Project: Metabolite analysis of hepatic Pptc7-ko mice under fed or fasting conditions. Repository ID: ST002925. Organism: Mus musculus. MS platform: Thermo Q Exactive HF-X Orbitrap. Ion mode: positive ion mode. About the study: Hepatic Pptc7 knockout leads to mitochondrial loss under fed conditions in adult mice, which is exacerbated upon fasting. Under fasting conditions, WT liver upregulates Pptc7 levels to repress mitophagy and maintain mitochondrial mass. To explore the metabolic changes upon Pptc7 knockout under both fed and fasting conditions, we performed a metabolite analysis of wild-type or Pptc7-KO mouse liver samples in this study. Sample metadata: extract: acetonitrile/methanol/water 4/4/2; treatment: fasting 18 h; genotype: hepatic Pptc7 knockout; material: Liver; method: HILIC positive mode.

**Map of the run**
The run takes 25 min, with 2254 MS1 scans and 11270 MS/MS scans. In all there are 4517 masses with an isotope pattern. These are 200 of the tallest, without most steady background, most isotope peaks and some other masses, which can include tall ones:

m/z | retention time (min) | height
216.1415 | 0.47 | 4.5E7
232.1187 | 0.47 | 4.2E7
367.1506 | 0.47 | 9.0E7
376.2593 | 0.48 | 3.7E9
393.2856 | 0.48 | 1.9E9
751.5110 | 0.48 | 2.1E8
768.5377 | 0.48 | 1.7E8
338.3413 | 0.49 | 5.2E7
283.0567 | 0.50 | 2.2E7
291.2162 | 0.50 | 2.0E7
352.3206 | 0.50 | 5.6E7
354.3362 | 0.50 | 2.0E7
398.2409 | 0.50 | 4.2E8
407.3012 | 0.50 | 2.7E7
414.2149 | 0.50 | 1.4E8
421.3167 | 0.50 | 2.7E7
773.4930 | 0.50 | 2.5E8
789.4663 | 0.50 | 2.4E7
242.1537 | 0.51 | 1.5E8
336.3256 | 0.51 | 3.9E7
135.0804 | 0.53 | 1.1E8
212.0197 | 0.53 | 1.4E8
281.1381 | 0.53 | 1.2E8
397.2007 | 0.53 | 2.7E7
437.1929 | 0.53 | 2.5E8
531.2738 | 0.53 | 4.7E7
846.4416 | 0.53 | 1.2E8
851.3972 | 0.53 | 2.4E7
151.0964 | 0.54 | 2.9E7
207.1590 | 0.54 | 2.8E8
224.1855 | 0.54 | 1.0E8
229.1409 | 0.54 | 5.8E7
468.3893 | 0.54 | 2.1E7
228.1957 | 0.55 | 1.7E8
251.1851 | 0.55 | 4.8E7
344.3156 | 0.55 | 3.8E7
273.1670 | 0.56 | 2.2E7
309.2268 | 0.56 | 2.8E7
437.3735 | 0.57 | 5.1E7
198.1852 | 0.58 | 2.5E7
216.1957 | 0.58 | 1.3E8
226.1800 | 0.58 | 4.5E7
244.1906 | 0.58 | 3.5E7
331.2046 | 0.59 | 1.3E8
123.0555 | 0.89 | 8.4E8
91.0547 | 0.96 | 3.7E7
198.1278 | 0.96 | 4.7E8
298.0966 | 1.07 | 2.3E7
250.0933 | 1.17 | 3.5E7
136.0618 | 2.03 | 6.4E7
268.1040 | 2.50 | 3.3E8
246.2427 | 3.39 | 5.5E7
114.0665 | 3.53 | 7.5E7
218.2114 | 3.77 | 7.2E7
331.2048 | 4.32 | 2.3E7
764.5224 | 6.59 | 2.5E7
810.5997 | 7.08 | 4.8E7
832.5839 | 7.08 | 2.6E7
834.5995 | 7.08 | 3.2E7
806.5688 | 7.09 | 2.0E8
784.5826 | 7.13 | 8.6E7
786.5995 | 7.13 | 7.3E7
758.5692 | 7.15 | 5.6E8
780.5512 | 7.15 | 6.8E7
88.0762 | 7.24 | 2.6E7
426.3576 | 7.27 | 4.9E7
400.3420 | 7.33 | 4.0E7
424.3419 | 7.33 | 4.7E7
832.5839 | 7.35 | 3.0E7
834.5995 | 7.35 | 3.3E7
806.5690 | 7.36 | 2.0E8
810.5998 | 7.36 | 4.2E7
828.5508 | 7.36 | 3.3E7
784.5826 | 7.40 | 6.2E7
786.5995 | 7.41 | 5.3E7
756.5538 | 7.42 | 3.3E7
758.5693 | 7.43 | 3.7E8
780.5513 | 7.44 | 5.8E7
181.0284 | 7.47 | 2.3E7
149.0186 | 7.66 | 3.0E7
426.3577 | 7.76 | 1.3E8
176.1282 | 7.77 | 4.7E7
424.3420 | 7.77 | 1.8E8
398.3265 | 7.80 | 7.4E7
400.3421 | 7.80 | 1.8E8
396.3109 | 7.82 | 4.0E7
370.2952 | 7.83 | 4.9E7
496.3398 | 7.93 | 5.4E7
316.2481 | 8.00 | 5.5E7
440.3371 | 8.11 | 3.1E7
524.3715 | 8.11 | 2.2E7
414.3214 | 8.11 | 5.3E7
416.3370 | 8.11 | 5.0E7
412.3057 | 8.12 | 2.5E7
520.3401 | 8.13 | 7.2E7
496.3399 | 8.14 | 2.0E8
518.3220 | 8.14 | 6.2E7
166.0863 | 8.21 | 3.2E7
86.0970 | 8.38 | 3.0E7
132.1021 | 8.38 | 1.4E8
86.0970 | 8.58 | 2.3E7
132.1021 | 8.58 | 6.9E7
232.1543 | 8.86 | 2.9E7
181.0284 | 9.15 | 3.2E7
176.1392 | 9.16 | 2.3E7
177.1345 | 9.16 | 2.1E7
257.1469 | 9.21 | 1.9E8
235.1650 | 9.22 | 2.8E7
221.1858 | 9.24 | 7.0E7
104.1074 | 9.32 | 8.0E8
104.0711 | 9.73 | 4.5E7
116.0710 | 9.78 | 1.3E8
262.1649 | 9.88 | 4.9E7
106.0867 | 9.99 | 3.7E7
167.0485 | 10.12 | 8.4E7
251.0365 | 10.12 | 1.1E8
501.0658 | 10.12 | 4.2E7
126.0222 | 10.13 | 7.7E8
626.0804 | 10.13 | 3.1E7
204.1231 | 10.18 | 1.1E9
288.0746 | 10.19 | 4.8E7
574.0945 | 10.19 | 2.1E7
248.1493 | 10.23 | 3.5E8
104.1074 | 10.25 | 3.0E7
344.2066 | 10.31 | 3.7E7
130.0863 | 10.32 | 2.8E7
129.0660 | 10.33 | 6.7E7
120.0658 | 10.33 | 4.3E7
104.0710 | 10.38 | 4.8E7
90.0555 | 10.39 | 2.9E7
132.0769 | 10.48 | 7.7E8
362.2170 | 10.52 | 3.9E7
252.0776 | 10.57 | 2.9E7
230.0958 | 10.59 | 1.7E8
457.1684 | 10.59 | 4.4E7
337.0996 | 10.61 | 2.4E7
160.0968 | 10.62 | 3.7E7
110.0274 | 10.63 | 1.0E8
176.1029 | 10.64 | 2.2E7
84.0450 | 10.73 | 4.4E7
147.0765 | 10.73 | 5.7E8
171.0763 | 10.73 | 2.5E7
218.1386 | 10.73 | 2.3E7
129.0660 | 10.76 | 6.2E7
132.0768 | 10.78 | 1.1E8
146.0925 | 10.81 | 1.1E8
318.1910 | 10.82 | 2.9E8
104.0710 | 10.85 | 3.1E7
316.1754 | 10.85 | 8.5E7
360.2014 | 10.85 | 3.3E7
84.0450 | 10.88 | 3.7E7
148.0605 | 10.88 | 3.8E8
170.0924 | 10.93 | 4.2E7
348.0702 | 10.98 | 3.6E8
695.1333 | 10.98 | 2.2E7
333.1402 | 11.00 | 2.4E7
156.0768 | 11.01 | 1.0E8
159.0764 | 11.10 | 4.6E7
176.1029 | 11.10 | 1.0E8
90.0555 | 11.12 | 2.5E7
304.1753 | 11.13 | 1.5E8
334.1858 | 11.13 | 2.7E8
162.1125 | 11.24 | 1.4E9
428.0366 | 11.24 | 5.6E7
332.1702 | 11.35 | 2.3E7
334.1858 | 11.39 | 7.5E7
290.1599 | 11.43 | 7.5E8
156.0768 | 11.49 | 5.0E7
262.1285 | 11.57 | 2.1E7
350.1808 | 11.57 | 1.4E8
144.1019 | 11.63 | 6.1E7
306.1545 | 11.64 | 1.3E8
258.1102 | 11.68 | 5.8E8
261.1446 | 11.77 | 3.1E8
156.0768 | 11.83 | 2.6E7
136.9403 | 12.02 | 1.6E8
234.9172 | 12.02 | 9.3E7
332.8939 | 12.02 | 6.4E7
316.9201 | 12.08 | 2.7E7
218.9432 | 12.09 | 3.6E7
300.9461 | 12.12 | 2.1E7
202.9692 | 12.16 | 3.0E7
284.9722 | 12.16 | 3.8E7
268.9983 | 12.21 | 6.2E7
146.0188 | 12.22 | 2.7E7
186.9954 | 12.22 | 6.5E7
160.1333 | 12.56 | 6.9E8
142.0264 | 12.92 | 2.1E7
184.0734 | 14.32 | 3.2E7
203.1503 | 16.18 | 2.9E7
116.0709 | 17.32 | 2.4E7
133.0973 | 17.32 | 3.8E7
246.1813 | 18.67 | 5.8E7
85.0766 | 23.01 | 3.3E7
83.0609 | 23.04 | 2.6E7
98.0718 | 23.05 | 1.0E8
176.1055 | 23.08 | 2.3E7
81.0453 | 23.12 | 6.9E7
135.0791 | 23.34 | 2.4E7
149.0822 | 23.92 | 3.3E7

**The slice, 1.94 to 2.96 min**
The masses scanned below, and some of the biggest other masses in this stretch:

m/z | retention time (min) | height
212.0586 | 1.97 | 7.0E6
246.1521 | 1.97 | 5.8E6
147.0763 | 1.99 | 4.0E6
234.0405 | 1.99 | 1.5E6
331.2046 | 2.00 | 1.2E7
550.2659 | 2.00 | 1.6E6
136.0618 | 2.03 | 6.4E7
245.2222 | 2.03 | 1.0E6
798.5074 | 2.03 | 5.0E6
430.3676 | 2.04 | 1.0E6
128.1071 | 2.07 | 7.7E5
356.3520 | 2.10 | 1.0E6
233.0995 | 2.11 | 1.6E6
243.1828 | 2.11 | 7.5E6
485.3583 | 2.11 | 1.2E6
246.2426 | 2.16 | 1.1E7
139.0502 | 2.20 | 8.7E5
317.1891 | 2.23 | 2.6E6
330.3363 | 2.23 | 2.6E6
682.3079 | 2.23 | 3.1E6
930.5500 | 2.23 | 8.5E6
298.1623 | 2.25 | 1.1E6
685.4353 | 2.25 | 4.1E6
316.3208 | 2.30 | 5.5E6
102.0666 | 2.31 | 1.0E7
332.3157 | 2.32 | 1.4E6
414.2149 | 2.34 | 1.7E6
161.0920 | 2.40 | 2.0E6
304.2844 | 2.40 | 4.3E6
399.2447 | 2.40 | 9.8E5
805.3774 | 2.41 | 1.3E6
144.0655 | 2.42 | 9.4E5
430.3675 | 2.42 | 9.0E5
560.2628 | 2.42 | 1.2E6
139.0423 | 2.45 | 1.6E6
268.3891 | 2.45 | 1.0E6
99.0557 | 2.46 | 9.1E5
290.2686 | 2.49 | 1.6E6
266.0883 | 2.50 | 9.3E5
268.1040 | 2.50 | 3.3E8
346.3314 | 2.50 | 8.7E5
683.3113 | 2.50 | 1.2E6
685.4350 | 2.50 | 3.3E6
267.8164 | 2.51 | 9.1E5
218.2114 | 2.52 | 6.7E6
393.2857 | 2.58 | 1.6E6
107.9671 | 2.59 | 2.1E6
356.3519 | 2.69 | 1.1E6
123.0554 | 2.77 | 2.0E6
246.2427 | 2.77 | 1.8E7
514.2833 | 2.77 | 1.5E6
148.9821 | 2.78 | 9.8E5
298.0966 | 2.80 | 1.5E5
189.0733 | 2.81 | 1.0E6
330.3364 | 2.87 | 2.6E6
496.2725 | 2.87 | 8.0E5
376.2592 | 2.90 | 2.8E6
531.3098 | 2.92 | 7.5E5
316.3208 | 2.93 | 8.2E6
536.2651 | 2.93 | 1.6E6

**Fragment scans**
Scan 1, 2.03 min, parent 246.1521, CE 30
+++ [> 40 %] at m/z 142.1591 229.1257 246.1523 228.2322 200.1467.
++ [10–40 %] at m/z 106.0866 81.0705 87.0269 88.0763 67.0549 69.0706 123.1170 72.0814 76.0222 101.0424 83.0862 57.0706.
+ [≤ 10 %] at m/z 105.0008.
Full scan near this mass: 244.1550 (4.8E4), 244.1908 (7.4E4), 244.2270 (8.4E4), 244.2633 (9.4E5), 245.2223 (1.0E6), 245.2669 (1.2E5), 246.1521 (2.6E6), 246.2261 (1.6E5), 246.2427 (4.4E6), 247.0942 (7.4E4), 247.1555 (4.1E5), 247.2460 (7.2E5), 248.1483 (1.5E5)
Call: [M+H]+ of C12H23NO2S; best candidate, uncertain: 2-octyl-1,3-thiazolidine-4-carboxylic acid, CCCCCCCCC1NC(C(=O)O)CS1. The spectrum may be mixed.
Peaks:
  57.0706 C4H9+
  67.0549 C5H7+
  69.0706 C5H9+
  72.0814 C4H10N+
  76.0222 C2H6NS+
  81.0705 C6H9+
  83.0862 C6H11+
  87.0269 C4H7S+
  88.0763 C4H10NO+
  101.0424 C5H9S+
  105.0008 C3H5O2S+
  106.0866 C4H12NO2+
  123.1170 C9H15+
  142.1591 C9H20N+
  200.1467 C11H22NS+ loss of CH2O2
  229.1257 C12H21O2S+ loss of NH3
  246.1523 C12H24NO2S+ precursor
Candidates for C12H23NO2S [M+H]+, with the chance of each:
  2-octyl-1,3-thiazolidine-4-carboxylic acid, CCCCCCCCC1NC(C(=O)O)CS1 (0.68)
  other (0.32)

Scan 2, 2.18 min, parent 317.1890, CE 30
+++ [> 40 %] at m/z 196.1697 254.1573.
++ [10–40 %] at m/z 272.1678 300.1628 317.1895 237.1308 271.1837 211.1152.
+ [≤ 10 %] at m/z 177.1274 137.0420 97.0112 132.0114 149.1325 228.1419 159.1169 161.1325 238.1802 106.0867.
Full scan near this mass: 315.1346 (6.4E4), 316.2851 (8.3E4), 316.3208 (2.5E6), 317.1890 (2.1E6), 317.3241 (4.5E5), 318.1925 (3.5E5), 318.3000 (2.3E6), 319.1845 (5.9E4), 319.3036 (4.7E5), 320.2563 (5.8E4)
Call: C15H29N2O3S+; most likely C15H28N2O3S as [M+H]+. No structure assigned.
Peaks:
  97.0112 C5H5S+
  132.0114 C4H6NO2S+
  137.0420 C8H9S+
  149.1325 C11H17+
  159.1169 C12H15+
  177.1274 C12H17O+
  196.1697 C12H22NO+
  211.1152 C12H19OS+
  228.1419 C12H22NOS+ loss of C3H7NO2
  237.1308 C14H21OS+
  254.1573 C14H24NOS+ loss of CH5NO2
  271.1837 C14H27N2OS+ loss of CH2O2
  272.1678 C14H26NO2S+ loss of CH3NO
  300.1628 C15H26NO3S+ loss of NH3
  317.1895 C15H29N2O3S+ precursor

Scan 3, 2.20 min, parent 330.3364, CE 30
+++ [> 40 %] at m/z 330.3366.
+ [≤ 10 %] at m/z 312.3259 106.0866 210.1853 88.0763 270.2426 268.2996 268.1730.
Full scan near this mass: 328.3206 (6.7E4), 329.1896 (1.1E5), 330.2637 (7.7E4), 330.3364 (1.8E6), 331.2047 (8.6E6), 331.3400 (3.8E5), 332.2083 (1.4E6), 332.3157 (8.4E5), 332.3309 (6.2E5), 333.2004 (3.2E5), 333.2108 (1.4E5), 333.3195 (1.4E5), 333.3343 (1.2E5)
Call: The ion is C20H44NO2+.

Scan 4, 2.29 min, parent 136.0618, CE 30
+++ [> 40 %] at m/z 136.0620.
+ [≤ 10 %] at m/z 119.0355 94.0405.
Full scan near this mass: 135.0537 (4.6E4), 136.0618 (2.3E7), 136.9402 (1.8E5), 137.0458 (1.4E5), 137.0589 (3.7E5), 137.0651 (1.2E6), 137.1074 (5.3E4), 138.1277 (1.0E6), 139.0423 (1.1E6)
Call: The ion is C5H6N5+.
Peaks:
  94.0405 C4H4N3+ loss of CH2N2
  119.0355 C5H3N4+ loss of NH3
  136.0620 C5H6N5+ precursor

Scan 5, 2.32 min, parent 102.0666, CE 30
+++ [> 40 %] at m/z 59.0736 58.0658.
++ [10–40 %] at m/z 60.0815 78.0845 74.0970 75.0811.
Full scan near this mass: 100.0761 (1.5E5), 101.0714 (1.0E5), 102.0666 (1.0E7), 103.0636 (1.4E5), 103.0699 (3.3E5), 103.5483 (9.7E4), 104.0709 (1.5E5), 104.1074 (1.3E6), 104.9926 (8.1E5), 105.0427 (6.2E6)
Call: Unknown.

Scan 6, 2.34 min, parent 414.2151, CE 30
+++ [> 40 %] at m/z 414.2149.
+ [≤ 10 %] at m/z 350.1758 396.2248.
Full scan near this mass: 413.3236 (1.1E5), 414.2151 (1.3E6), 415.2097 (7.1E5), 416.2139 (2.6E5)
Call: [M+K]+ of C21H33N3O3, probably CC(C)(C)C(=O)Nc1cc(NC(=O)C(C)(C)C)cc(NC(=O)C(C)(C)C)c1. Another ion of the same compound would help confirm this.
Peaks:
  350.1758 C20H27KN2O+•
  414.2149 C21H33KN3O3+ precursor

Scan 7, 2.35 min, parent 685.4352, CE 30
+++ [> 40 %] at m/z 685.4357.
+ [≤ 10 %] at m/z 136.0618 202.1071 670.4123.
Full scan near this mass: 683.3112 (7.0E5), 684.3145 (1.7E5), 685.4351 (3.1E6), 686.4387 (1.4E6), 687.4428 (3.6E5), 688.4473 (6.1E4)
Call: The ion is C42H63NaO4P+. Another ion of the same compound would help confirm this.

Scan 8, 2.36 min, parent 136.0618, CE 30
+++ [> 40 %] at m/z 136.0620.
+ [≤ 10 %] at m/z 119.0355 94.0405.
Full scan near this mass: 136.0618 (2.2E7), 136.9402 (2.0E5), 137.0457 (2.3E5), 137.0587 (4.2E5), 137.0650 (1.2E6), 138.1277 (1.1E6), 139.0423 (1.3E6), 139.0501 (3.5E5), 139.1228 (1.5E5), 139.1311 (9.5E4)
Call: The ion is C5H6N5+.
Peaks:
  94.0405 C4H4N3+ loss of CH2N2
  119.0355 C5H3N4+ loss of NH3
  136.0620 C5H6N5+ precursor

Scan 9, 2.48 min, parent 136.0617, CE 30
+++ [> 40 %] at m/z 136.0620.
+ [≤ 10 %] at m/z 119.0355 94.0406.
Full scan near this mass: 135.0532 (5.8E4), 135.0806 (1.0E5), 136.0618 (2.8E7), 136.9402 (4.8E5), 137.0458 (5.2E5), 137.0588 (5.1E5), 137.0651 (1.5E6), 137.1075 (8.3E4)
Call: The ion is C5H6N5+.
Peaks:
  94.0406 C4H4N3+ loss of CH2N2
  119.0355 C5H3N4+ loss of NH3
  136.0620 C5H6N5+ precursor

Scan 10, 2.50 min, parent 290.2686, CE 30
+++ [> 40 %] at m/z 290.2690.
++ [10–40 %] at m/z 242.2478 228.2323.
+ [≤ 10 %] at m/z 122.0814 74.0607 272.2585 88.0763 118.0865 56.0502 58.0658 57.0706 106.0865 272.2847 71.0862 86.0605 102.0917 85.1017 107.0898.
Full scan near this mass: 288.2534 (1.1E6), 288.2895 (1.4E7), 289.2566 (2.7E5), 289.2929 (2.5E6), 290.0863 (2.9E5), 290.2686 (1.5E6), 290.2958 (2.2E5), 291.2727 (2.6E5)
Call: [M+H]+ of C16H35NO3; a weak lead is N,N-bis(2-hydroxyethyl)dodecan-1-amine oxide, CCCCCCCCCCCC[N+]([O-])(CCO)CCO or something close to it.
Peaks:
  56.0502 C3H6N+
  57.0706 C4H9+
  58.0658 C3H8N+
  74.0607 C3H8NO+
  88.0763 C4H10NO+
  118.0865 C5H12NO2+
  122.0814 C4H12NO3+
  228.2323 C14H30NO+ loss of C2H6O2
  242.2478 C15H32NO+ loss of CH4O2
  272.2585 C16H34NO2+ loss of H2O
  290.2690 C16H36NO3+ precursor
Candidates for C16H35NO3 [M+H]+, with the chance of each:
  N,N-bis(2-hydroxyethyl)dodecan-1-amine oxide, CCCCCCCCCCCC[N+]([O-])(CCO)CCO (0.30)
  other (0.70)

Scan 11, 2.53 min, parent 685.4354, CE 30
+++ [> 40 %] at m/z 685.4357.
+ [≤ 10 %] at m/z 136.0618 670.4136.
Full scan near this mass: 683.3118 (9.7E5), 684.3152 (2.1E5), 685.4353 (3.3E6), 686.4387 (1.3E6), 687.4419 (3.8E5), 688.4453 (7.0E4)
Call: The ion is C42H63NaO4P+. Another ion of the same compound would help confirm this.

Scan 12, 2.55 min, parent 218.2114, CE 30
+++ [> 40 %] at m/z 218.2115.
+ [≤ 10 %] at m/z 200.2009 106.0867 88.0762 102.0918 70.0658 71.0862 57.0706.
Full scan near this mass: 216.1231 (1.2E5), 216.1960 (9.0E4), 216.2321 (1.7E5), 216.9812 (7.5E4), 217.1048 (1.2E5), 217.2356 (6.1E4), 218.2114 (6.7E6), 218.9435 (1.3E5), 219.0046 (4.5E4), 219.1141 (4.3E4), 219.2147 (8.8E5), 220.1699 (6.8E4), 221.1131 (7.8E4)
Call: [M+H]+ of C12H27NO2; best candidate, uncertain: 2-[2-hydroxyethyl(octyl)amino]ethanol, CCCCCCCCN(CCO)CCO.
Peaks:
  57.0706 C4H9+
  70.0658 C4H8N+
  71.0862 C5H11+
  88.0762 C4H10NO+
  102.0918 C5H12NO+
  106.0867 C4H12NO2+
  200.2009 C12H26NO+ loss of H2O
  218.2115 C12H28NO2+ precursor
Candidates, with the chance of each:
  2-[2-hydroxyethyl(octyl)amino]ethanol, CCCCCCCCN(CCO)CCO as [M+H]+ (0.59)
  Dodecanoic acid, CCCCCCCCCCCC(=O)O as [M+NH4]+ (0.07)
  other (0.34)

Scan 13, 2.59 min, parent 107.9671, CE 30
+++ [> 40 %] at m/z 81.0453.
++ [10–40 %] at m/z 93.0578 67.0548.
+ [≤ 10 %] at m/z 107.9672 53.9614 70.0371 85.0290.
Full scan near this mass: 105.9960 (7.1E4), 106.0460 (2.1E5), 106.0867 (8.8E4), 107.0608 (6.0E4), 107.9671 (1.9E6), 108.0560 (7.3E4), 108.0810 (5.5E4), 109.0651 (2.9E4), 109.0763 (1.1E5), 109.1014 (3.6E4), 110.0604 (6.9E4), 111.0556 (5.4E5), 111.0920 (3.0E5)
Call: No annotation.

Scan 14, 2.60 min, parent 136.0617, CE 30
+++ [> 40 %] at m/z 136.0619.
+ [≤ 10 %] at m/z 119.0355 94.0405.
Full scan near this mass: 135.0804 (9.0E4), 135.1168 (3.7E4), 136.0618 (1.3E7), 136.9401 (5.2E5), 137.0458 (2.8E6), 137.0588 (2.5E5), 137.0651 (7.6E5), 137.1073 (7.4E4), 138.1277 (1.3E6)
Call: The ion is C5H6N5+.
Peaks:
  94.0405 C4H4N3+ loss of CH2N2
  119.0355 C5H3N4+ loss of NH3
  136.0619 C5H6N5+ precursor

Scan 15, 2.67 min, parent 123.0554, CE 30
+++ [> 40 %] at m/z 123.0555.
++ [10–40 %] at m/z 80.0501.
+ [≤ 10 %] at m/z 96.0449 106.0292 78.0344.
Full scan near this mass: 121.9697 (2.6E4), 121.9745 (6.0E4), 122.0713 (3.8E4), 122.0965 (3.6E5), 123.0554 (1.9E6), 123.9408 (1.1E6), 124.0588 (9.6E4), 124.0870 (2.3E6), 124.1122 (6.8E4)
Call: [M+H]+ of C6H6N2O; probably Nicotinamide, NC(=O)c1cccnc1 or a near isomer.
Peaks:
  78.0344 C5H4N+ loss of CH3NO
  80.0501 C5H6N+ loss of HNCO
  96.0449 C5H6NO+ loss of HCN
  106.0292 C6H4NO+ loss of NH3
  123.0555 C6H7N2O+ precursor
Candidates for C6H6N2O [M+H]+, with the chance of each:
  Nicotinamide, NC(=O)c1cccnc1 (0.45)
  other (0.55)

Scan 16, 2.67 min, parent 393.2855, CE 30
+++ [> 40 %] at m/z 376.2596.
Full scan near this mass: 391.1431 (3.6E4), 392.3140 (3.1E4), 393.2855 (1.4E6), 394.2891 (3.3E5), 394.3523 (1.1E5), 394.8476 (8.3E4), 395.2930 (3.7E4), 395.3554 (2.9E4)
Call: Tentative composition C21H37N4O3+.
Peaks:
  376.2596 C21H34N3O3+ loss of NH3
Candidates for C21H33N3O3 [M+NH4]+, with the chance of each:
  CC(C)(C)C(=O)Nc1cc(NC(=O)C(C)(C)C)cc(NC(=O)C(C)(C)C)c1 (0.50)
  other (0.50)

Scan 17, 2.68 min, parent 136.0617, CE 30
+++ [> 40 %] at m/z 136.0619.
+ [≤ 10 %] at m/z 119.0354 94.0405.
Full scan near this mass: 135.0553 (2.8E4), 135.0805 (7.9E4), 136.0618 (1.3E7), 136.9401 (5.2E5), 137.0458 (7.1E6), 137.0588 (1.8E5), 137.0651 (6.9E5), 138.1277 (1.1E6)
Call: The ion is C5H6N5+.
Peaks:
  94.0405 C4H4N3+ loss of CH2N2
  119.0354 C5H3N4+ loss of NH3
  136.0619 C5H6N5+ precursor

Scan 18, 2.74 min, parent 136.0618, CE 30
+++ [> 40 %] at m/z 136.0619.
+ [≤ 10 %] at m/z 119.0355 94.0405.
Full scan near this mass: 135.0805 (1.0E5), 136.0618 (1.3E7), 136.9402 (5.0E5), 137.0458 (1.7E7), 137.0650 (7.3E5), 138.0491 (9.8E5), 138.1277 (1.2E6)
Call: The ion is C5H6N5+.
Peaks:
  94.0405 C4H4N3+ loss of CH2N2
  119.0355 C5H3N4+ loss of NH3
  136.0619 C5H6N5+ precursor

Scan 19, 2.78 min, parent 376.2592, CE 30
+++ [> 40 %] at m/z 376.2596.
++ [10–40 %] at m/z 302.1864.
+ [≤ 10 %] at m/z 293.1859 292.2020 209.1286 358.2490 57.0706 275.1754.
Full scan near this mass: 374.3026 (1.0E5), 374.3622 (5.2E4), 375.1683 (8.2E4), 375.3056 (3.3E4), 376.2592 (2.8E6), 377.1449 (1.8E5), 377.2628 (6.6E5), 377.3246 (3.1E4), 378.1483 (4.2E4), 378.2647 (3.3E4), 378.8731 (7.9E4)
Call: [M+H]+ of C21H33N3O3, probably CC(C)(C)C(=O)Nc1cc(NC(=O)C(C)(C)C)cc(NC(=O)C(C)(C)C)c1.
Peaks:
  57.0706 C4H9+ (*C(C)(C)C)
  209.1286 C11H17N2O2+
  275.1754 C16H23N2O2+ (*c1cc(NC(=O)C(C)(C)C)cc(NC(=O)C(C)(C)C)c1)
  292.2020 C16H26N3O2+ (*Nc1cc(NC(=O)C(C)(C)C)cc(NC(=O)C(C)(C)C)c1)
  293.1859 C16H25N2O3+ loss of C5H9N
  302.1864 C17H24N3O2+ loss of C4H10O
  358.2490 C21H32N3O2+ loss of H2O
  376.2596 C21H34N3O3+ precursor
Candidates for C21H33N3O3 [M+H]+, with the chance of each:
  CC(C)(C)C(=O)Nc1cc(NC(=O)C(C)(C)C)cc(NC(=O)C(C)(C)C)c1 (0.76)
  other (0.24)

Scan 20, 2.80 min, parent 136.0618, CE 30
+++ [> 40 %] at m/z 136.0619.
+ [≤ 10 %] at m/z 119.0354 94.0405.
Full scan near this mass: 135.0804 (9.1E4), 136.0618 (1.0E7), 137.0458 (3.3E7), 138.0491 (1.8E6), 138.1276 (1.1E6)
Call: The ion is C5H6N5+.
Peaks:
  94.0405 C4H4N3+ loss of CH2N2
  119.0354 C5H3N4+ loss of NH3
  136.0619 C5H6N5+ precursor

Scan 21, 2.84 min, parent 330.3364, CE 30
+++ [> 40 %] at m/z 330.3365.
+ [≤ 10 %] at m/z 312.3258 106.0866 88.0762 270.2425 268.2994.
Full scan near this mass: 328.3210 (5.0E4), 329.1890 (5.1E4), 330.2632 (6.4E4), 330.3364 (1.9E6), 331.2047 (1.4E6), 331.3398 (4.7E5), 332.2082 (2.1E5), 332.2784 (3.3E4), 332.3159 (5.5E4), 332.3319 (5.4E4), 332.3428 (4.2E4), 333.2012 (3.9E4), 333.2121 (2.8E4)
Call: The ion is C20H44NO2+.

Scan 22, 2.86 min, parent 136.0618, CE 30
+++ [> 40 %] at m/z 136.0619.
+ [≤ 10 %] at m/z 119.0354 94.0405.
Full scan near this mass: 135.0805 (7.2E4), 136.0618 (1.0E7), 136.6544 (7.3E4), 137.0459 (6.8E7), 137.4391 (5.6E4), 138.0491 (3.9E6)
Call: The ion is C5H6N5+.
Peaks:
  94.0405 C4H4N3+ loss of CH2N2
  119.0354 C5H3N4+ loss of NH3
  136.0619 C5H6N5+ precursor

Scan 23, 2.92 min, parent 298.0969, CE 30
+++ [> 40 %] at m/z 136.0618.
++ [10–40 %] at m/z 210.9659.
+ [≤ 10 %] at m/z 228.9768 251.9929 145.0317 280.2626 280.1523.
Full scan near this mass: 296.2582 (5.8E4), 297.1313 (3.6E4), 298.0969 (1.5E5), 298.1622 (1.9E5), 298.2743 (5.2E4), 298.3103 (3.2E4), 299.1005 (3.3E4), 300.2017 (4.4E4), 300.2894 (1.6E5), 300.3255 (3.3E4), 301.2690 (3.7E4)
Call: [M+H]+ of C11H15N5O3S; best candidate, uncertain: 5'-methylthioadenosine, CSCC1OC(n2cnc3c(N)ncnc32)C(O)C1O. The spectrum may be mixed.
Peaks:
  136.0618 C5H6N5+
Candidates for C11H15N5O3S [M+H]+, with the chance of each:
  5'-methylthioadenosine, CSCC1OC(n2cnc3c(N)ncnc32)C(O)C1O (0.56)
  other (0.44)

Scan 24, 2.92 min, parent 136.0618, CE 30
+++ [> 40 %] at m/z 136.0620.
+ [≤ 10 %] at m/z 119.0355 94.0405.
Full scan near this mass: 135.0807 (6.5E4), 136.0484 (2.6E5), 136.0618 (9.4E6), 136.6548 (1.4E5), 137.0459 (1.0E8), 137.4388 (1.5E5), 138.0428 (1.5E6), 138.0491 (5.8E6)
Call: The ion is C5H6N5+.
Peaks:
  94.0405 C4H4N3+ loss of CH2N2
  119.0355 C5H3N4+ loss of NH3
  136.0620 C5H6N5+ precursor

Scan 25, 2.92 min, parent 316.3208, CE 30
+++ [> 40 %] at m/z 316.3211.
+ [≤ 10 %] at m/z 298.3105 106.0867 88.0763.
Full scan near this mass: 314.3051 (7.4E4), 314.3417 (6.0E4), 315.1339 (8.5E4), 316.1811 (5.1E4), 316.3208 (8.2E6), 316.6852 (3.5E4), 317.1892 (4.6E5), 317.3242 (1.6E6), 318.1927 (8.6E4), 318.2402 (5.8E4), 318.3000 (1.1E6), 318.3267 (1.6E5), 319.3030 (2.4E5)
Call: The ion is C19H42NO2+.
Peaks:
  88.0763 C4H10NO+
  106.0867 C4H12NO2+
  298.3105 C19H40NO+ loss of H2O
  316.3211 C19H42NO2+ precursor

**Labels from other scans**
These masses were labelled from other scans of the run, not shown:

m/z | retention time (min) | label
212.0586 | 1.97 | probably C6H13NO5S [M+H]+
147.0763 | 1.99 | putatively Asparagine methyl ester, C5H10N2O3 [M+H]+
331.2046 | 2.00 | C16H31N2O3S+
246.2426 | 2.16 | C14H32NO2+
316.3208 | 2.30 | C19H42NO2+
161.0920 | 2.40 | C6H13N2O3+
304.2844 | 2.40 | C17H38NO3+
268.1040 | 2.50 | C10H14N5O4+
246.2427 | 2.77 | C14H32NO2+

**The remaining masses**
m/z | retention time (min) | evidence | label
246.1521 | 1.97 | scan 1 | tentatively 2-octyl-1,3-thiazolidine-4-carboxylic acid, C12H23NO2S [M+H]+ (the spectrum may be mixed)
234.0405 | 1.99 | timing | probably [M+Na]+ of the molecule that gives 212.0586 (C6H13NO5S)
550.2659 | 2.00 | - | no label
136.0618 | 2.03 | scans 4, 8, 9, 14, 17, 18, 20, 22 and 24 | C5H6N5+
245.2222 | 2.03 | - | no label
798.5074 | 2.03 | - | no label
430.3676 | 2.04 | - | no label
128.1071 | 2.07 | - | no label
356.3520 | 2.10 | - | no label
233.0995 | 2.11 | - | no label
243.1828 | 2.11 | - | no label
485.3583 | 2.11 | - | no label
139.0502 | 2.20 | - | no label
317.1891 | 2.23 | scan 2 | probably C15H28N2O3S [M+H]+
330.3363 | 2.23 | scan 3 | probably C20H44NO2+
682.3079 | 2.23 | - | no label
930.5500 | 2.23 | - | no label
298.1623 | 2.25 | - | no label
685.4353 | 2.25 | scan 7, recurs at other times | probably C42H63NaO4P+ (perhaps background, or a peak's tail)
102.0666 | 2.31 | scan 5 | no label
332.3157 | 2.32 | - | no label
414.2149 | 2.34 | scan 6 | likely CC(C)(C)C(=O)Nc1cc(NC(=O)C(C)(C)C)cc(NC(=O)C(C)(C)C)c1, C21H33N3O3 [M+K]+, usually a lab contaminant
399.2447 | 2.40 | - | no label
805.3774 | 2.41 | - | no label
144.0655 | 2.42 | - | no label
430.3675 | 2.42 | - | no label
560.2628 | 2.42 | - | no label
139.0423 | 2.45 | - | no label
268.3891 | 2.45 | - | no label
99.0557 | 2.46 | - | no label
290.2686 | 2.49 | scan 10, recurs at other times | tentatively N,N-bis(2-hydroxyethyl)dodecan-1-amine oxide or an isomer, C16H35NO3 [M+H]+, usually a lab contaminant (perhaps background, or a peak's tail)
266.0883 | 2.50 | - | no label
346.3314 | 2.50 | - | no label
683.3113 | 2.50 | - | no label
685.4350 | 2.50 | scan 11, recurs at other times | probably C42H63NaO4P+ (perhaps background, or a peak's tail)
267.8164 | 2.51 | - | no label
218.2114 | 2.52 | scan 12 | tentatively 2-[2-hydroxyethyl(octyl)amino]ethanol, C12H27NO2 [M+H]+, usually a lab contaminant
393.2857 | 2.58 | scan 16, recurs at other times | tentatively C21H37N4O3+ (perhaps background, or a peak's tail)
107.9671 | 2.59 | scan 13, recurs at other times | no label (perhaps background, or a peak's tail)
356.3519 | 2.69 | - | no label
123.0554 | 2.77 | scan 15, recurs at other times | likely Nicotinamide or an isomer, C6H6N2O [M+H]+ (perhaps background, or a peak's tail)
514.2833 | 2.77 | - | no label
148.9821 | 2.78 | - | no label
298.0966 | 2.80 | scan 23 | tentatively 5'-methylthioadenosine, C11H15N5O3S [M+H]+ (the spectrum may be mixed)
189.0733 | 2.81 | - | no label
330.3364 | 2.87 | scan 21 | probably C20H44NO2+
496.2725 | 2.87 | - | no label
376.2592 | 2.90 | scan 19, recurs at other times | likely CC(C)(C)C(=O)Nc1cc(NC(=O)C(C)(C)C)cc(NC(=O)C(C)(C)C)c1, C21H33N3O3 [M+H]+, usually a lab contaminant (perhaps background, or a peak's tail)
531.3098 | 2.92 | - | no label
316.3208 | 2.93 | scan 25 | C19H42NO2+
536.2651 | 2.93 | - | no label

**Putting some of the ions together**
- At 1.97 min, 2 masses probably come from one molecule, C6H13NO5S: 212.0586 [M+H]+ and 234.0405 [M+Na]+.